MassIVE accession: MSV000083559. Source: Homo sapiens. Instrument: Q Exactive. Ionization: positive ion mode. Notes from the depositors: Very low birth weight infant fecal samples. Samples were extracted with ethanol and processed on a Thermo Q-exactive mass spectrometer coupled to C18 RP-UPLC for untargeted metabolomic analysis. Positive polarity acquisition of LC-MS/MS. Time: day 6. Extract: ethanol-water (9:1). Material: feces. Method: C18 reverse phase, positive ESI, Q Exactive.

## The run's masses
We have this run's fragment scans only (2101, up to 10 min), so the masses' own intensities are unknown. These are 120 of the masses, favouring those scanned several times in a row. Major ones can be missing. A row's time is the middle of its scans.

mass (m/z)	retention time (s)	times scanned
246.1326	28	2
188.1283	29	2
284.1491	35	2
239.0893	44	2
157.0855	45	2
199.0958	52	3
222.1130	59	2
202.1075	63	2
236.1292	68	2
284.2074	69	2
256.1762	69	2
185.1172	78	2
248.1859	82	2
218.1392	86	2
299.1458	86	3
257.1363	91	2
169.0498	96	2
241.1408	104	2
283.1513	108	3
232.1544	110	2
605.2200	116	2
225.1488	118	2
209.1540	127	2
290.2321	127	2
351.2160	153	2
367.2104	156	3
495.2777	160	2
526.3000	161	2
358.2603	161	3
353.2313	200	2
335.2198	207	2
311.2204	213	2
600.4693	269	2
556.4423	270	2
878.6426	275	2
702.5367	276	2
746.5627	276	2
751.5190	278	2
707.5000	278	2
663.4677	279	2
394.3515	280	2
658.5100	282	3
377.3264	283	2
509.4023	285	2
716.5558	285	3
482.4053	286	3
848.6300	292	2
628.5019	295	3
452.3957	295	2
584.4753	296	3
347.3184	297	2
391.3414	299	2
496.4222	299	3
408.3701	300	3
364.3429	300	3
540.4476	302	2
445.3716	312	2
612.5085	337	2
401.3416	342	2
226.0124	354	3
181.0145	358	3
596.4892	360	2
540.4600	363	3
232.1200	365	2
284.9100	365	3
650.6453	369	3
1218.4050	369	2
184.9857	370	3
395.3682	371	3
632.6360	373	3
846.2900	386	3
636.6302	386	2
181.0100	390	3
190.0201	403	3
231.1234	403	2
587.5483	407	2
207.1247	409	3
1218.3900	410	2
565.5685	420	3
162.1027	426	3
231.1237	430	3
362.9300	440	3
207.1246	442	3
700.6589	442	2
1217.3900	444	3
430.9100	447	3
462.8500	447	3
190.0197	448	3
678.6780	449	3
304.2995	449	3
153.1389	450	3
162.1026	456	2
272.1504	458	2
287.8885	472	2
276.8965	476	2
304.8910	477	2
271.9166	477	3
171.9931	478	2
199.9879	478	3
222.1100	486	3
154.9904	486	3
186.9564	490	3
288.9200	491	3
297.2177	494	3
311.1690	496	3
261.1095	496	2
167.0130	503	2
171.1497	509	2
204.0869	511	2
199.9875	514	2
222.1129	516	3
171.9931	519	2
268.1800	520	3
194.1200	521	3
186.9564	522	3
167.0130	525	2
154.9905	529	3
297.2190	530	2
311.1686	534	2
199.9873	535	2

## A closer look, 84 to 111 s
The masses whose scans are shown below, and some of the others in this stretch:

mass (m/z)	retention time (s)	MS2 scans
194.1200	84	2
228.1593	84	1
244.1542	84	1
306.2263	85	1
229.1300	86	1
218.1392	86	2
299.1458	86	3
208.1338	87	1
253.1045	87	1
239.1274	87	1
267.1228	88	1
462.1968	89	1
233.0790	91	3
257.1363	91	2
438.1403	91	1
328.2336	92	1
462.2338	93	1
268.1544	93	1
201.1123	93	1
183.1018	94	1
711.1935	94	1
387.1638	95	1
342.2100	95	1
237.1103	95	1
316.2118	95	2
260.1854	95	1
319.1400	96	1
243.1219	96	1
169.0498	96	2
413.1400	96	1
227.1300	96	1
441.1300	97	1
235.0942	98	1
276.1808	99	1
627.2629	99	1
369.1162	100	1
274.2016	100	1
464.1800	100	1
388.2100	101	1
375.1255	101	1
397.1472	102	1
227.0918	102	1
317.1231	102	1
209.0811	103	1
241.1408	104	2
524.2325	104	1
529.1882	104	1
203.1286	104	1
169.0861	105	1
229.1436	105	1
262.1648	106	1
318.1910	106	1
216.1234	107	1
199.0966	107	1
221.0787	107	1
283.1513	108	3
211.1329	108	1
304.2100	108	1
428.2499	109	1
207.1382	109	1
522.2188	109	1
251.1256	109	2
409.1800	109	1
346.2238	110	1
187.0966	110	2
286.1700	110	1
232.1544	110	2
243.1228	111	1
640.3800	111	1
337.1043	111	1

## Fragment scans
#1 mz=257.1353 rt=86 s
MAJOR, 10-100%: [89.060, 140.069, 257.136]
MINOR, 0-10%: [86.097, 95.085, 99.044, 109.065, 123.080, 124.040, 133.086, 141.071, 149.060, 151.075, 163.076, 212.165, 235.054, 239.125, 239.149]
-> Mass differences fit H2O to 239.125. Fragments with one fitting formula: 95.085 C7H11+, 89.060 C4H9O2+. Commonly read as 89.060 (polyethylene glycol unit), though other structures fit.

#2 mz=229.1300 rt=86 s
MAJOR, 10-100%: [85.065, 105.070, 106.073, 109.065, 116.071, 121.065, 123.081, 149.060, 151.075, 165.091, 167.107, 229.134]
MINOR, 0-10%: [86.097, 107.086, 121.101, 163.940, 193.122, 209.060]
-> Tentative composition C9H17N4O3+. This spectrum alone may not be enough to confirm it. Confidence 0.58.
Possible structures for C9H16N4O3 [M+H]+ (probability): CC1NC(=NCCCC(N)C(=O)O)N=C1O 37%; not listed 63%
Annotated peaks: m/z 85.065 C5H9O+ loss of C4H8N4O2; m/z 86.097 C5H12N+ loss of C4H5N3O3; m/z 109.065 C7H9O+ loss of C2H8N4O2; m/z 116.071 C5H10NO2+ loss of C4H7N3O

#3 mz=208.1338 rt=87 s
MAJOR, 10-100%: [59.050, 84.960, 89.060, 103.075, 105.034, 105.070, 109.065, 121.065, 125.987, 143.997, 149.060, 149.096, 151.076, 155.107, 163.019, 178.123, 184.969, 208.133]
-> Tentative composition C12H18NO2+. Confidence 0.76.
Annotated peaks: m/z 59.050 C3H7O+ loss of C9H11NO; m/z 103.075 C5H11O2+ loss of C7H7N; m/z 105.034 C7H5O+ loss of C5H13NO; m/z 105.070 C8H9+ loss of C4H9NO2; m/z 109.065 C7H9O+ loss of C5H9NO; m/z 121.065 C8H9O+ loss of C4H9NO; m/z 149.060 C9H9O2+ loss of C3H9N; m/z 149.096 C10H13O+ loss of C2H5NO; m/z 151.076 C9H11O2+ loss of C3H7N; m/z 155.107 C9H15O2+ loss of C3H3N; m/z 178.123 C11H16NO+ loss of CH2O; m/z 208.133 C12H18NO2+ precursor

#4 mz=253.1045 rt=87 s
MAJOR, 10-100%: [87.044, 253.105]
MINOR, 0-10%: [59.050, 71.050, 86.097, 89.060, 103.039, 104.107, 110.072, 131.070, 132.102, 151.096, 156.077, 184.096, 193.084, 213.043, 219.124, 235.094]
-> Ion C11H18NaO5+, likely [M+Na]+ of C11H18O5; structure open. Confidence 0.77.
Annotated peaks: m/z 59.050 C3H7O+ loss of C8H11NaO4; m/z 71.050 C4H7O+ loss of C7H11NaO4; m/z 87.044 C4H7O2+ loss of C7H11NaO3; m/z 89.060 C4H9O2+ loss of C7H9NaO3; m/z 103.039 C4H7O3+ loss of C7H11NaO2; m/z 131.070 C6H11O3+ loss of C5H7NaO2; m/z 151.096 C6H15O4+ loss of C5H3NaO; m/z 193.084 C9H14NaO3+ loss of C2H4O2; m/z 235.094 C11H16NaO4+ loss of H2O; m/z 253.105 C11H18NaO5+ precursor

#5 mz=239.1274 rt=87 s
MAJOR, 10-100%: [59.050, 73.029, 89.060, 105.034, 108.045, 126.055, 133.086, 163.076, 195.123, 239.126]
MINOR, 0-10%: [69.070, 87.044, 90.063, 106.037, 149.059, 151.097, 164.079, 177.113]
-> Ion C13H19O4+, likely [M+H]+ of C13H18O4; structure open. This scan alone may not settle the call. Confidence 0.88.
Annotated peaks: m/z 59.050 C3H7O+ loss of C10H12O3; m/z 69.070 C5H9+ loss of C8H10O4; m/z 73.029 C3H5O2+ loss of C10H14O2; m/z 87.044 C4H7O2+ loss of C9H12O2; m/z 89.060 C4H9O2+ loss of C9H10O2; m/z 105.034 C7H5O+ loss of C6H14O3; m/z 133.086 C6H13O3+ loss of C7H6O; m/z 149.059 C9H9O2+ loss of C4H10O2; m/z 151.097 C6H15O4+ loss of C7H4; m/z 163.076 C10H11O2+ loss of C3H8O2; m/z 239.126 C13H19O4+ precursor

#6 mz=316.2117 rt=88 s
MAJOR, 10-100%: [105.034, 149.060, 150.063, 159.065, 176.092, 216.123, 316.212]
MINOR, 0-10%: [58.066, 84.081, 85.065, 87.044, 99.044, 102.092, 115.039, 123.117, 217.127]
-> [M+H]+ of C16H29NO5; a weak lead is COC(=O)CCC(=O)OCCN1C(C)(C)CC(O)CC1(C)C or something close to it. Confidence 0.52.
Possible structures for C16H29NO5 [M+H]+ (probability): COC(=O)CCC(=O)OCCN1C(C)(C)CC(O)CC1(C)C 41%; C=C(CC(=O)OC)OOCCN1C(C)(C)CC(O)CC1(C)C 7%; COC(=O)CCC(=O)OCCN1C(C)(C)CCC(O)C1(C)C 5%; not listed 47%
Annotated peaks: m/z 87.044 C4H7O2+; m/z 105.034 C7H5O+; m/z 149.060 C9H9O2+; m/z 159.065 C7H11O4+ loss of C9H19NO; m/z 176.092 C7H14NO4+ loss of C9H16O; m/z 216.123 C10H18NO4+ loss of C6H12O; m/z 316.212 C16H30NO5+ precursor

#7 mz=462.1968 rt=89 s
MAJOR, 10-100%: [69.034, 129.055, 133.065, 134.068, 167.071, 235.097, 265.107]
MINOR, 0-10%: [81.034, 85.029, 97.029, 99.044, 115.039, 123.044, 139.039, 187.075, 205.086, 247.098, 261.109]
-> Ion C20H32NO11+, likely [M+NH4]+ of C20H28O11; structure open. Confidence 0.79.
Annotated peaks: m/z 69.034 C4H5O+; m/z 81.034 C5H5O+; m/z 85.029 C4H5O2+; m/z 97.029 C5H5O2+; m/z 99.044 C5H7O2+; m/z 115.039 C5H7O3+; m/z 129.055 C6H9O3+; m/z 133.065 C9H9O+; m/z 139.039 C7H7O3+; m/z 167.071 C9H11O3+; m/z 205.086 C12H13O3+; m/z 235.097 C13H15O4+; m/z 247.098 C14H15O4+; m/z 265.107 C14H17O5+ loss of C6H15NO6

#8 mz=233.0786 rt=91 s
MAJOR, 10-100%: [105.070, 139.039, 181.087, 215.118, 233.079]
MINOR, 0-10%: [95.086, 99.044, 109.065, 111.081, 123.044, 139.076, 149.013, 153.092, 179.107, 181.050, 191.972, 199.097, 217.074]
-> Tentative composition C11H14NaO4+. Confidence 0.63.
Possible structures for C11H14O4 [M+Na]+ (probability): 2-methoxy-3-(4-methoxyphenyl)propanoic acid, COc1ccc(CC(OC)C(=O)O)cc1 8%; 2-methoxyethyl 4-methoxybenzoate, COCCOC(=O)c1ccc(OC)cc1 6%; Cc1ccc(OCCOC(=O)CO)cc1 (in silico) 4%; not listed 82%
Annotated peaks: m/z 95.086 C7H11+ loss of C4H3NaO4; m/z 99.044 C5H7O2+ loss of C6H7NaO2; m/z 105.070 C8H9+ loss of C3H5NaO4; m/z 109.065 C7H9O+ loss of C4H5NaO3; m/z 111.081 C7H11O+ loss of C4H3NaO3; m/z 123.044 C7H7O2+ loss of C4H7NaO2; m/z 139.039 C7H7O3+ loss of C4H7NaO; m/z 139.076 C8H11O2+ loss of C3H3NaO2; m/z 153.092 C9H13O2+ loss of C2HNaO2; m/z 181.050 C9H9O4+ loss of C2H5Na; m/z 181.087 C10H13O3+ loss of CHNaO; m/z 233.079 C11H14NaO4+ precursor

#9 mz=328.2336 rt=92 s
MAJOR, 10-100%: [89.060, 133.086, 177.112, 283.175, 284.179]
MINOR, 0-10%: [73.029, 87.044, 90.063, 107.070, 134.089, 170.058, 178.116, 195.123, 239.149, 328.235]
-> Tentatively CCOCCOCCOCCOCCOCCOCCO (C14H30O7, [M+NH4]+). Confidence 0.62.
Possible structures for C14H30O7 [M+NH4]+ (probability): CCOCCOCCOCCOCCOCCOCCO 62%; not listed 38%
Annotated peaks: m/z 89.060 C4H9O2+; m/z 133.086 C6H13O3+; m/z 177.112 C8H17O4+; m/z 195.123 C8H19O5+ loss of C6H15NO2; m/z 239.149 C10H23O6+ loss of C4H11NO; m/z 283.175 C12H27O7+ loss of C2H7N; m/z 328.235 C14H34NO7+ precursor

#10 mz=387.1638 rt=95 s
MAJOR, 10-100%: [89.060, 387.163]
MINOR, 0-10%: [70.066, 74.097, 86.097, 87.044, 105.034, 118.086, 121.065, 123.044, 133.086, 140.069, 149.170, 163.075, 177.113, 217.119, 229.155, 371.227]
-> Fragments with one fitting formula: 133.086 C6H13O3+, 118.086 C5H12NO2+, 89.060 C4H9O2+, 87.044 C4H7O2+, 86.097 C5H12N+, 74.097 C4H12N+, 70.066 C4H8N+. Commonly read as 133.086 (polyethylene glycol unit), 89.060 (polyethylene glycol unit), 70.066 (proline immonium), though other structures fit.

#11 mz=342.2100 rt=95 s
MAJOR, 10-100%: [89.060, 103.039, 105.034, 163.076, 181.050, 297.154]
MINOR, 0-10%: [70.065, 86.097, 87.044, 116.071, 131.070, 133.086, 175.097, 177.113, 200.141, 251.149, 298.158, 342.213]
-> Ion C14H32NO8+, likely [M+NH4]+ of C14H28O8; structure open. Confidence 0.87.
Possible structures for C14H28O8 [M+NH4]+ (probability): CCOC(=O)COCCOCCOCCOCCOCCO 12%; not listed 88%
Annotated peaks: m/z 87.044 C4H7O2+; m/z 89.060 C4H9O2+; m/z 103.039 C4H7O3+; m/z 105.034 C7H5O+; m/z 131.070 C6H11O3+; m/z 133.086 C6H13O3+; m/z 163.076 C10H11O2+; m/z 177.113 C8H17O4+ loss of C6H15NO4; m/z 181.050 C9H9O4+; m/z 297.154 C12H25O8+ loss of C2H7N; m/z 342.213 C14H32NO8+ precursor

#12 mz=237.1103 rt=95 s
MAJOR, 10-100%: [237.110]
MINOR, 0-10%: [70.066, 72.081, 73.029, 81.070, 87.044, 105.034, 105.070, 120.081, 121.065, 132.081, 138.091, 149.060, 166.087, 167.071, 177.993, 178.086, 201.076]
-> Fragments with one fitting formula: 132.081 C9H10N+, 120.081 C8H10N+, 105.070 C8H9+, 87.044 C4H7O2+, 81.070 C6H9+, 73.029 C3H5O2+, 72.081 C4H10N+, 70.066 C4H8N+. Commonly read as 120.081 (phenylalanine immonium), 70.066 (proline immonium), though other structures fit.

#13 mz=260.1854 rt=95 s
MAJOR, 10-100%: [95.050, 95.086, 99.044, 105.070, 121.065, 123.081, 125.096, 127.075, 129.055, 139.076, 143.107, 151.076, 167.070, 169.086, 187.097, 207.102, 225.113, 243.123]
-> Tentative composition C13H26NO4+. Confidence 0.59.
Annotated peaks: m/z 95.050 C6H7O+; m/z 95.086 C7H11+ loss of C6H15NO4; m/z 99.044 C5H7O2+ loss of C8H19NO2; m/z 105.070 C8H9+; m/z 121.065 C8H9O+; m/z 123.081 C8H11O+; m/z 125.096 C8H13O+ loss of C5H13NO3; m/z 127.075 C7H11O2+ loss of C6H15NO2; m/z 129.055 C6H9O3+ loss of C7H17NO; m/z 139.076 C8H11O2+; m/z 143.107 C8H15O2+ loss of C5H11NO2; m/z 187.097 C9H15O4+ loss of C4H11N

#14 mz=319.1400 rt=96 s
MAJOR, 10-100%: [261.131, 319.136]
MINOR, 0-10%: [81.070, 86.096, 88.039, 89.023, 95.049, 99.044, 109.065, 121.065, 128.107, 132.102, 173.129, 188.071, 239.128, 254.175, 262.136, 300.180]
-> Fragments with one fitting formula: 89.023 C3H5O3+, 88.039 C3H6NO2+, 86.096 C5H12N+, 81.070 C6H9+. Commonly read as 86.096 (leucine or isoleucine immonium), though other structures fit.

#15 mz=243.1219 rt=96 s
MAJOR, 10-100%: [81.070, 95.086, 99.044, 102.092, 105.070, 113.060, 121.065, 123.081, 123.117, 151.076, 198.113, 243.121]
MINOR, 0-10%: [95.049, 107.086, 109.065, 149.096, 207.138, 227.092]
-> Fragments with one fitting formula: 123.117 C9H15+, 107.086 C8H11+, 105.070 C8H9+, 95.086 C7H11+, 95.049 C6H7O+, 81.070 C6H9+.

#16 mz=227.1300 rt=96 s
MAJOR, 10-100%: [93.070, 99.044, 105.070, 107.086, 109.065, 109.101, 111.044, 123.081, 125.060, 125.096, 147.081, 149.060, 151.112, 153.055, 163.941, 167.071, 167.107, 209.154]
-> Fragments with one fitting formula: 151.112 C10H15O+, 123.081 C8H11O+, 109.101 C8H13+, 107.086 C8H11+, 105.070 C8H9+, 99.044 C5H7O2+, 93.070 C7H9+.

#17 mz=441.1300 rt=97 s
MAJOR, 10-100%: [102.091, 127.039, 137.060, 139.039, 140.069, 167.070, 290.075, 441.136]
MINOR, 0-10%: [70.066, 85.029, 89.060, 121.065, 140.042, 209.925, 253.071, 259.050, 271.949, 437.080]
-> Fragments with one fitting formula: 89.060 C4H9O2+, 85.029 C4H5O2+, 70.066 C4H8N+. Commonly read as 70.066 (proline immonium), though other structures fit. Tentative formulas, best first: C14H27N4O8P2+ 0.09.

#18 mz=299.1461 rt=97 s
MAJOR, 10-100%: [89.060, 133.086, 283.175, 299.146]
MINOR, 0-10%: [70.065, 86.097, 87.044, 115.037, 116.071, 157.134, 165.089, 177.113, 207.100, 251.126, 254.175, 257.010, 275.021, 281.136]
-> Ion C13H24NaO6+, likely [M+Na]+ of C13H24O6; structure open. This scan alone may not settle the call. Confidence 0.85.
Annotated peaks: m/z 87.044 C4H7O2+; m/z 89.060 C4H9O2+; m/z 115.037 C3H8NaO3+ loss of C10H16O3; m/z 133.086 C6H13O3+ loss of C7H11NaO3; m/z 165.089 C8H14NaO2+ loss of C5H10O4; m/z 177.113 C8H17O4+ loss of C5H7NaO2; m/z 207.100 C10H16NaO3+ loss of C3H8O3; m/z 281.136 C13H22NaO5+ loss of H2O; m/z 299.146 C13H24NaO6+ precursor

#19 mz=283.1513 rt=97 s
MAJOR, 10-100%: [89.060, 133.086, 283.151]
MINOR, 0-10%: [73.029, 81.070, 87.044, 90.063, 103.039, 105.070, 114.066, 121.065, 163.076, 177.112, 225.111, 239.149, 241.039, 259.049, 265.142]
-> Ion C13H24NaO5+, likely [M+Na]+ of C13H24O5; structure open. This scan alone may not settle the call. Confidence 0.83.
Annotated peaks: m/z 73.029 C3H5O2+; m/z 87.044 C4H7O2+ loss of C9H17NaO3; m/z 89.060 C4H9O2+ loss of C9H15NaO3; m/z 121.065 C8H9O+; m/z 133.086 C6H13O3+ loss of C7H11NaO2; m/z 177.112 C8H17O4+ loss of C5H7NaO; m/z 225.111 C10H18NaO4+ loss of C3H6O; m/z 265.142 C13H22NaO4+ loss of H2O; m/z 283.151 C13H24NaO5+ precursor

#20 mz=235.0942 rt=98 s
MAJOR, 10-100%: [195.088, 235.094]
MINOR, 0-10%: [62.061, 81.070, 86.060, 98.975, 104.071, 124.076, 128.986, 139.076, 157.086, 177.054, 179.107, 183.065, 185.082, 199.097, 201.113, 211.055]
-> Ion formula C11H16NaO4+; adduct and structure open. This scan alone may not settle the call.

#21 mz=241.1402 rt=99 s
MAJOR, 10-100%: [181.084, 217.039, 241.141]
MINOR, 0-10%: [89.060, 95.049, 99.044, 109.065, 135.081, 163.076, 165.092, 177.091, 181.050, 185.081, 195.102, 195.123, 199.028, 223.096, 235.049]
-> Fragments with one fitting formula: 89.060 C4H9O2+. Commonly read as 89.060 (polyethylene glycol unit), though other structures fit.

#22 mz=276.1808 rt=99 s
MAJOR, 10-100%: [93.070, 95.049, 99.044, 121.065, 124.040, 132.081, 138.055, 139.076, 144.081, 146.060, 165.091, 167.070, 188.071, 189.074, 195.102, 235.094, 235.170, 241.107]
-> Tentative composition C13H26NO5+. Confidence 0.76.
Annotated peaks: m/z 93.070 C7H9+; m/z 95.049 C6H7O+; m/z 99.044 C5H7O2+ loss of C8H19NO3; m/z 121.065 C8H9O+; m/z 139.076 C8H11O2+; m/z 165.091 C10H13O2+; m/z 195.102 C11H15O3+

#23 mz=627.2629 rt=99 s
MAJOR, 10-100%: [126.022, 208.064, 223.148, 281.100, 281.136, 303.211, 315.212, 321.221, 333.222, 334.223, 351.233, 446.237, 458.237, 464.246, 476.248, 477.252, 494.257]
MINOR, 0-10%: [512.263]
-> Ion C26H47N2O11S2+, likely [M+NH4]+ of C26H43NO11S2; structure open. Confidence 0.79.
Annotated peaks: m/z 126.022 C2H8NO3S+; m/z 208.064 C7H14NO4S+; m/z 464.246 C25H38NO5S+; m/z 477.252 C23H41O8S+ loss of C3H6N2O3S

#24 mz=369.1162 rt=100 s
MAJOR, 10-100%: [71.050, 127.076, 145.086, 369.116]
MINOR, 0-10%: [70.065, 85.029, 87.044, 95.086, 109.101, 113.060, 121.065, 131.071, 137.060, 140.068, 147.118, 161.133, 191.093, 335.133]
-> Ion C15H22NaO9+, likely [M+Na]+ of C15H22O9; structure open. This scan alone may not settle the call. Confidence 0.71.
Annotated peaks: m/z 71.050 C4H7O+; m/z 85.029 C4H5O2+; m/z 87.044 C4H7O2+; m/z 109.101 C8H13+; m/z 113.060 C6H9O2+; m/z 121.065 C8H9O+; m/z 127.076 C7H11O2+; m/z 131.071 C6H11O3+; m/z 145.086 C7H13O3+; m/z 191.093 C8H15O5+ loss of C7H7NaO4; m/z 369.116 C15H22NaO9+ precursor

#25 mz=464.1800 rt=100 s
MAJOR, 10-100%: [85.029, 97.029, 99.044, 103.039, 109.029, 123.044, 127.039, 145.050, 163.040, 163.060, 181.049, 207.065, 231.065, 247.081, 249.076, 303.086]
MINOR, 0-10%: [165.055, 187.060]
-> [M+NH4]+ of C19H26O12; a weak lead is COc1cc(OC2OC(COC(=O)CC(C)(O)CC(=O)O)C(O)C(O)C2O)ccc1O or something close to it. Confidence 0.50.
Possible structures for C19H26O12 [M+NH4]+ (probability): COc1cc(OC2OC(COC(=O)CC(C)(O)CC(=O)O)C(O)C(O)C2O)ccc1O 28%; not listed 72%
Annotated peaks: m/z 85.029 C4H5O2+; m/z 97.029 C5H5O2+; m/z 99.044 C5H7O2+; m/z 103.039 C4H7O3+; m/z 109.029 C6H5O2+; m/z 123.044 C7H7O2+; m/z 127.039 C6H7O3+; m/z 145.050 C6H9O4+; m/z 163.040 C9H7O3+; m/z 163.060 C6H11O5+; m/z 165.055 C9H9O3+; m/z 181.049 C9H9O4+; m/z 187.060 C8H11O5+; m/z 207.065 C11H11O4+; m/z 231.065 C13H11O4+; m/z 247.081 C10H15O7+; m/z 249.076 C13H13O5+; m/z 303.086 C16H15O6+

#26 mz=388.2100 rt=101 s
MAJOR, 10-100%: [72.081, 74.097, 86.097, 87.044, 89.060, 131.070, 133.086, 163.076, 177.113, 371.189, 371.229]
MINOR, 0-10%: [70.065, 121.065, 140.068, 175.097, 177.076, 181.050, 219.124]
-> Fragments with one fitting formula: 89.060 C4H9O2+, 87.044 C4H7O2+, 86.097 C5H12N+, 74.097 C4H12N+, 72.081 C4H10N+, 70.065 C4H8N+. Commonly read as 89.060 (polyethylene glycol unit), 86.097 (leucine or isoleucine immonium), though other structures fit. Tentative formulas, best first: C22H30NO5+ 0.09.

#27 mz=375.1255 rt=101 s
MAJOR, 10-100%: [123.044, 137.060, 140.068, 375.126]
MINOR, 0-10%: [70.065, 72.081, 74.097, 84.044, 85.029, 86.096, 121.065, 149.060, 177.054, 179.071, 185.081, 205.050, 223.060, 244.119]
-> Fragments with one fitting formula: 86.096 C5H12N+, 85.029 C4H5O2+, 84.044 C4H6NO+, 74.097 C4H12N+, 72.081 C4H10N+, 70.065 C4H8N+. Commonly read as 86.096 (leucine or isoleucine immonium), 84.044 (glutamate or glutamine fragment), 70.065 (proline immonium), though other structures fit.

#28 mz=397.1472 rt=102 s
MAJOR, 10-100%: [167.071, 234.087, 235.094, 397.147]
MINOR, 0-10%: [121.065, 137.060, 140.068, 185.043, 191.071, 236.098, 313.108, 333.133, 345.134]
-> [M+Na]+ of C17H26O9; a weak lead is Dihydrosyringin, COc1cc(CCCO)cc(OC)c1OC1OC(CO)C(O)C(O)C1O or something close to it. Confidence 0.51.
Possible structures for C17H26O9 [M+Na]+ (probability): Dihydrosyringin, COc1cc(CCCO)cc(OC)c1OC1OC(CO)C(O)C(O)C1O 41%; not listed 59%
Annotated peaks: m/z 167.071 C9H11O3+; m/z 185.043 C6H10NaO5+; m/z 191.071 C11H11O3+; m/z 234.087 C11H15NaO4+•; m/z 235.094 C11H16NaO4+ loss of C6H10O5; m/z 397.147 C17H26NaO9+ precursor

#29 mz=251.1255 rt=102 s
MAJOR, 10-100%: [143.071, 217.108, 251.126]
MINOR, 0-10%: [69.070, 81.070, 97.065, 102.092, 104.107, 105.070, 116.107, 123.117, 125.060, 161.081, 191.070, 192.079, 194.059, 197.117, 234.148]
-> Ion C12H20NaO4+, likely [M+Na]+ of C12H20O4; structure open.

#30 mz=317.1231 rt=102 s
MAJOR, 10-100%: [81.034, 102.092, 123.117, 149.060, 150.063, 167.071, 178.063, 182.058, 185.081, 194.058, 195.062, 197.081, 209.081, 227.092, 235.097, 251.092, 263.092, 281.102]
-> Ion C14H21O8+, likely [M+H]+ of C14H20O8; structure open. Confidence 0.96.
Annotated peaks: m/z 81.034 C5H5O+; m/z 123.117 C9H15+ loss of C5H6O8; m/z 149.060 C9H9O2+ loss of C5H12O6; m/z 167.071 C9H11O3+ loss of C5H10O5; m/z 178.063 C10H10O3+•; m/z 182.058 C9H10O4+•; m/z 185.081 C9H13O4+ loss of C5H8O4; m/z 194.058 C10H10O4+•; m/z 197.081 C10H13O4+ loss of C4H8O4; m/z 209.081 C11H13O4+ loss of C3H8O4; m/z 227.092 C11H15O5+ loss of C3H6O3; m/z 235.097 C13H15O4+; m/z 251.092 C13H15O5+; m/z 263.092 C14H15O5+ loss of 3 H2O; m/z 281.102 C14H17O6+ loss of 2 H2O

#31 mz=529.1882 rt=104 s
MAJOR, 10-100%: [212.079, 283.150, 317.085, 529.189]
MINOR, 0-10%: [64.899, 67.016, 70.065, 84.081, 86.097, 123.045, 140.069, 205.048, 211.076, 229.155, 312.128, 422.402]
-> Fragments with one fitting formula: 123.045 C7H7O2+, 86.097 C5H12N+, 84.081 C5H10N+, 70.065 C4H8N+. Commonly read as 86.097 (leucine or isoleucine immonium), 84.081 (lysine or pipecolate immonium), 70.065 (proline immonium), though other structures fit.

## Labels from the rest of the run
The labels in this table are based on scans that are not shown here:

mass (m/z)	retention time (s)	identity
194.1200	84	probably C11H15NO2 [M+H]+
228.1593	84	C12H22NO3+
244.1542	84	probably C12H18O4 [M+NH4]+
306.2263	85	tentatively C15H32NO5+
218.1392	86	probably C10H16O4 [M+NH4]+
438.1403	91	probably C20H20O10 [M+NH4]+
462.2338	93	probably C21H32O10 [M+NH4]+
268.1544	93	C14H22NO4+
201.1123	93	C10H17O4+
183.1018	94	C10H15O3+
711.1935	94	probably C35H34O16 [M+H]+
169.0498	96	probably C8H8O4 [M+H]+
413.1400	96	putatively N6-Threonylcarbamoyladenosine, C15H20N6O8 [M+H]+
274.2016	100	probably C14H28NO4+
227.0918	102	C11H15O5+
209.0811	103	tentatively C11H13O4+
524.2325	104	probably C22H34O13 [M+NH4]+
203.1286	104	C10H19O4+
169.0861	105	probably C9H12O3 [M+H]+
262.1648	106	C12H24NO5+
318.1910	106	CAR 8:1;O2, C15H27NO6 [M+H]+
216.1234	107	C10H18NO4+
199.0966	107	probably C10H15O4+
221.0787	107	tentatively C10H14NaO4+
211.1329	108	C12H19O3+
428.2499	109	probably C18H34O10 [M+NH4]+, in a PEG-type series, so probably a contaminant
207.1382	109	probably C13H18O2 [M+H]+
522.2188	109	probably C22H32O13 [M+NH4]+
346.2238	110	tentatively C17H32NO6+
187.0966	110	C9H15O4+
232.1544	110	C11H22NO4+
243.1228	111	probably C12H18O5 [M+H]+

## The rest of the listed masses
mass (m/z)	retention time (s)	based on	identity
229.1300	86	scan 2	tentatively C9H17N4O3+
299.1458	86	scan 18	probably C13H24O6 [M+Na]+
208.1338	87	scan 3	tentatively C12H18NO2+
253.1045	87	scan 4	probably C11H18O5 [M+Na]+
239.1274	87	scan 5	probably C13H18O4 [M+H]+
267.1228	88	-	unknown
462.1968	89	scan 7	probably C20H28O11 [M+NH4]+
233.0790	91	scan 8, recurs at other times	tentatively C11H14NaO4+ (perhaps background, or a peak's tail)
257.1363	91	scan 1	unknown
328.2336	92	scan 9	tentatively CCOCCOCCOCCOCCOCCOCCO, C14H30O7 [M+NH4]+, usually a lab contaminant
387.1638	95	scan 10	unknown
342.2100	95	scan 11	probably C14H28O8 [M+NH4]+
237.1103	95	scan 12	unknown
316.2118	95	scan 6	tentatively COC(=O)CCC(=O)OCCN1C(C)(C)CC(O)CC1(C)C or an isomer, C16H29NO5 [M+H]+, usually a lab contaminant
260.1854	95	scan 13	tentatively C13H26NO4+
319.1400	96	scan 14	unknown
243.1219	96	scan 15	unknown
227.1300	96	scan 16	unknown
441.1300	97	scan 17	unknown
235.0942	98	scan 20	probably C11H16NaO4+
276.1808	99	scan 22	tentatively C13H26NO5+
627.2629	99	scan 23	probably C26H43NO11S2 [M+NH4]+
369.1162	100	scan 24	probably C15H22O9 [M+Na]+
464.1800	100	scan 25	tentatively COc1cc(OC2OC(COC(=O)CC(C)(O)CC(=O)O)C(O)C(O)C2O)ccc1O or an isomer, C19H26O12 [M+NH4]+
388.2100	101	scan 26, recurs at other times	unknown (perhaps background, or a peak's tail)
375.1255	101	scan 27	unknown
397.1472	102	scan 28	tentatively Dihydrosyringin or an isomer, C17H26O9 [M+Na]+
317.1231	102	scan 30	probably C14H20O8 [M+H]+
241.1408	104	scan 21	unknown
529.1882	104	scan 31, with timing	probably [M+Na]+ of the molecule that gives 524.2325 (C22H34O13)
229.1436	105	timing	probably [M+H]+ of the molecule that gives 251.1256 (C12H20O4)
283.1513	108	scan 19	probably C13H24O5 [M+Na]+
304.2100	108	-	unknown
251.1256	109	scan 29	probably C12H20O4 [M+Na]+
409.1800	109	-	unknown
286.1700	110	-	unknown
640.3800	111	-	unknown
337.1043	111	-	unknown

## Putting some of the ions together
- At 104 s, 2 masses probably come from one molecule, C22H34O13: 524.2325 [M+NH4]+ and 529.1882 [M+Na]+.
- At 109 s, 2 masses probably come from one molecule, C12H20O4: 251.1256 [M+Na]+ and 229.1436 [M+H]+.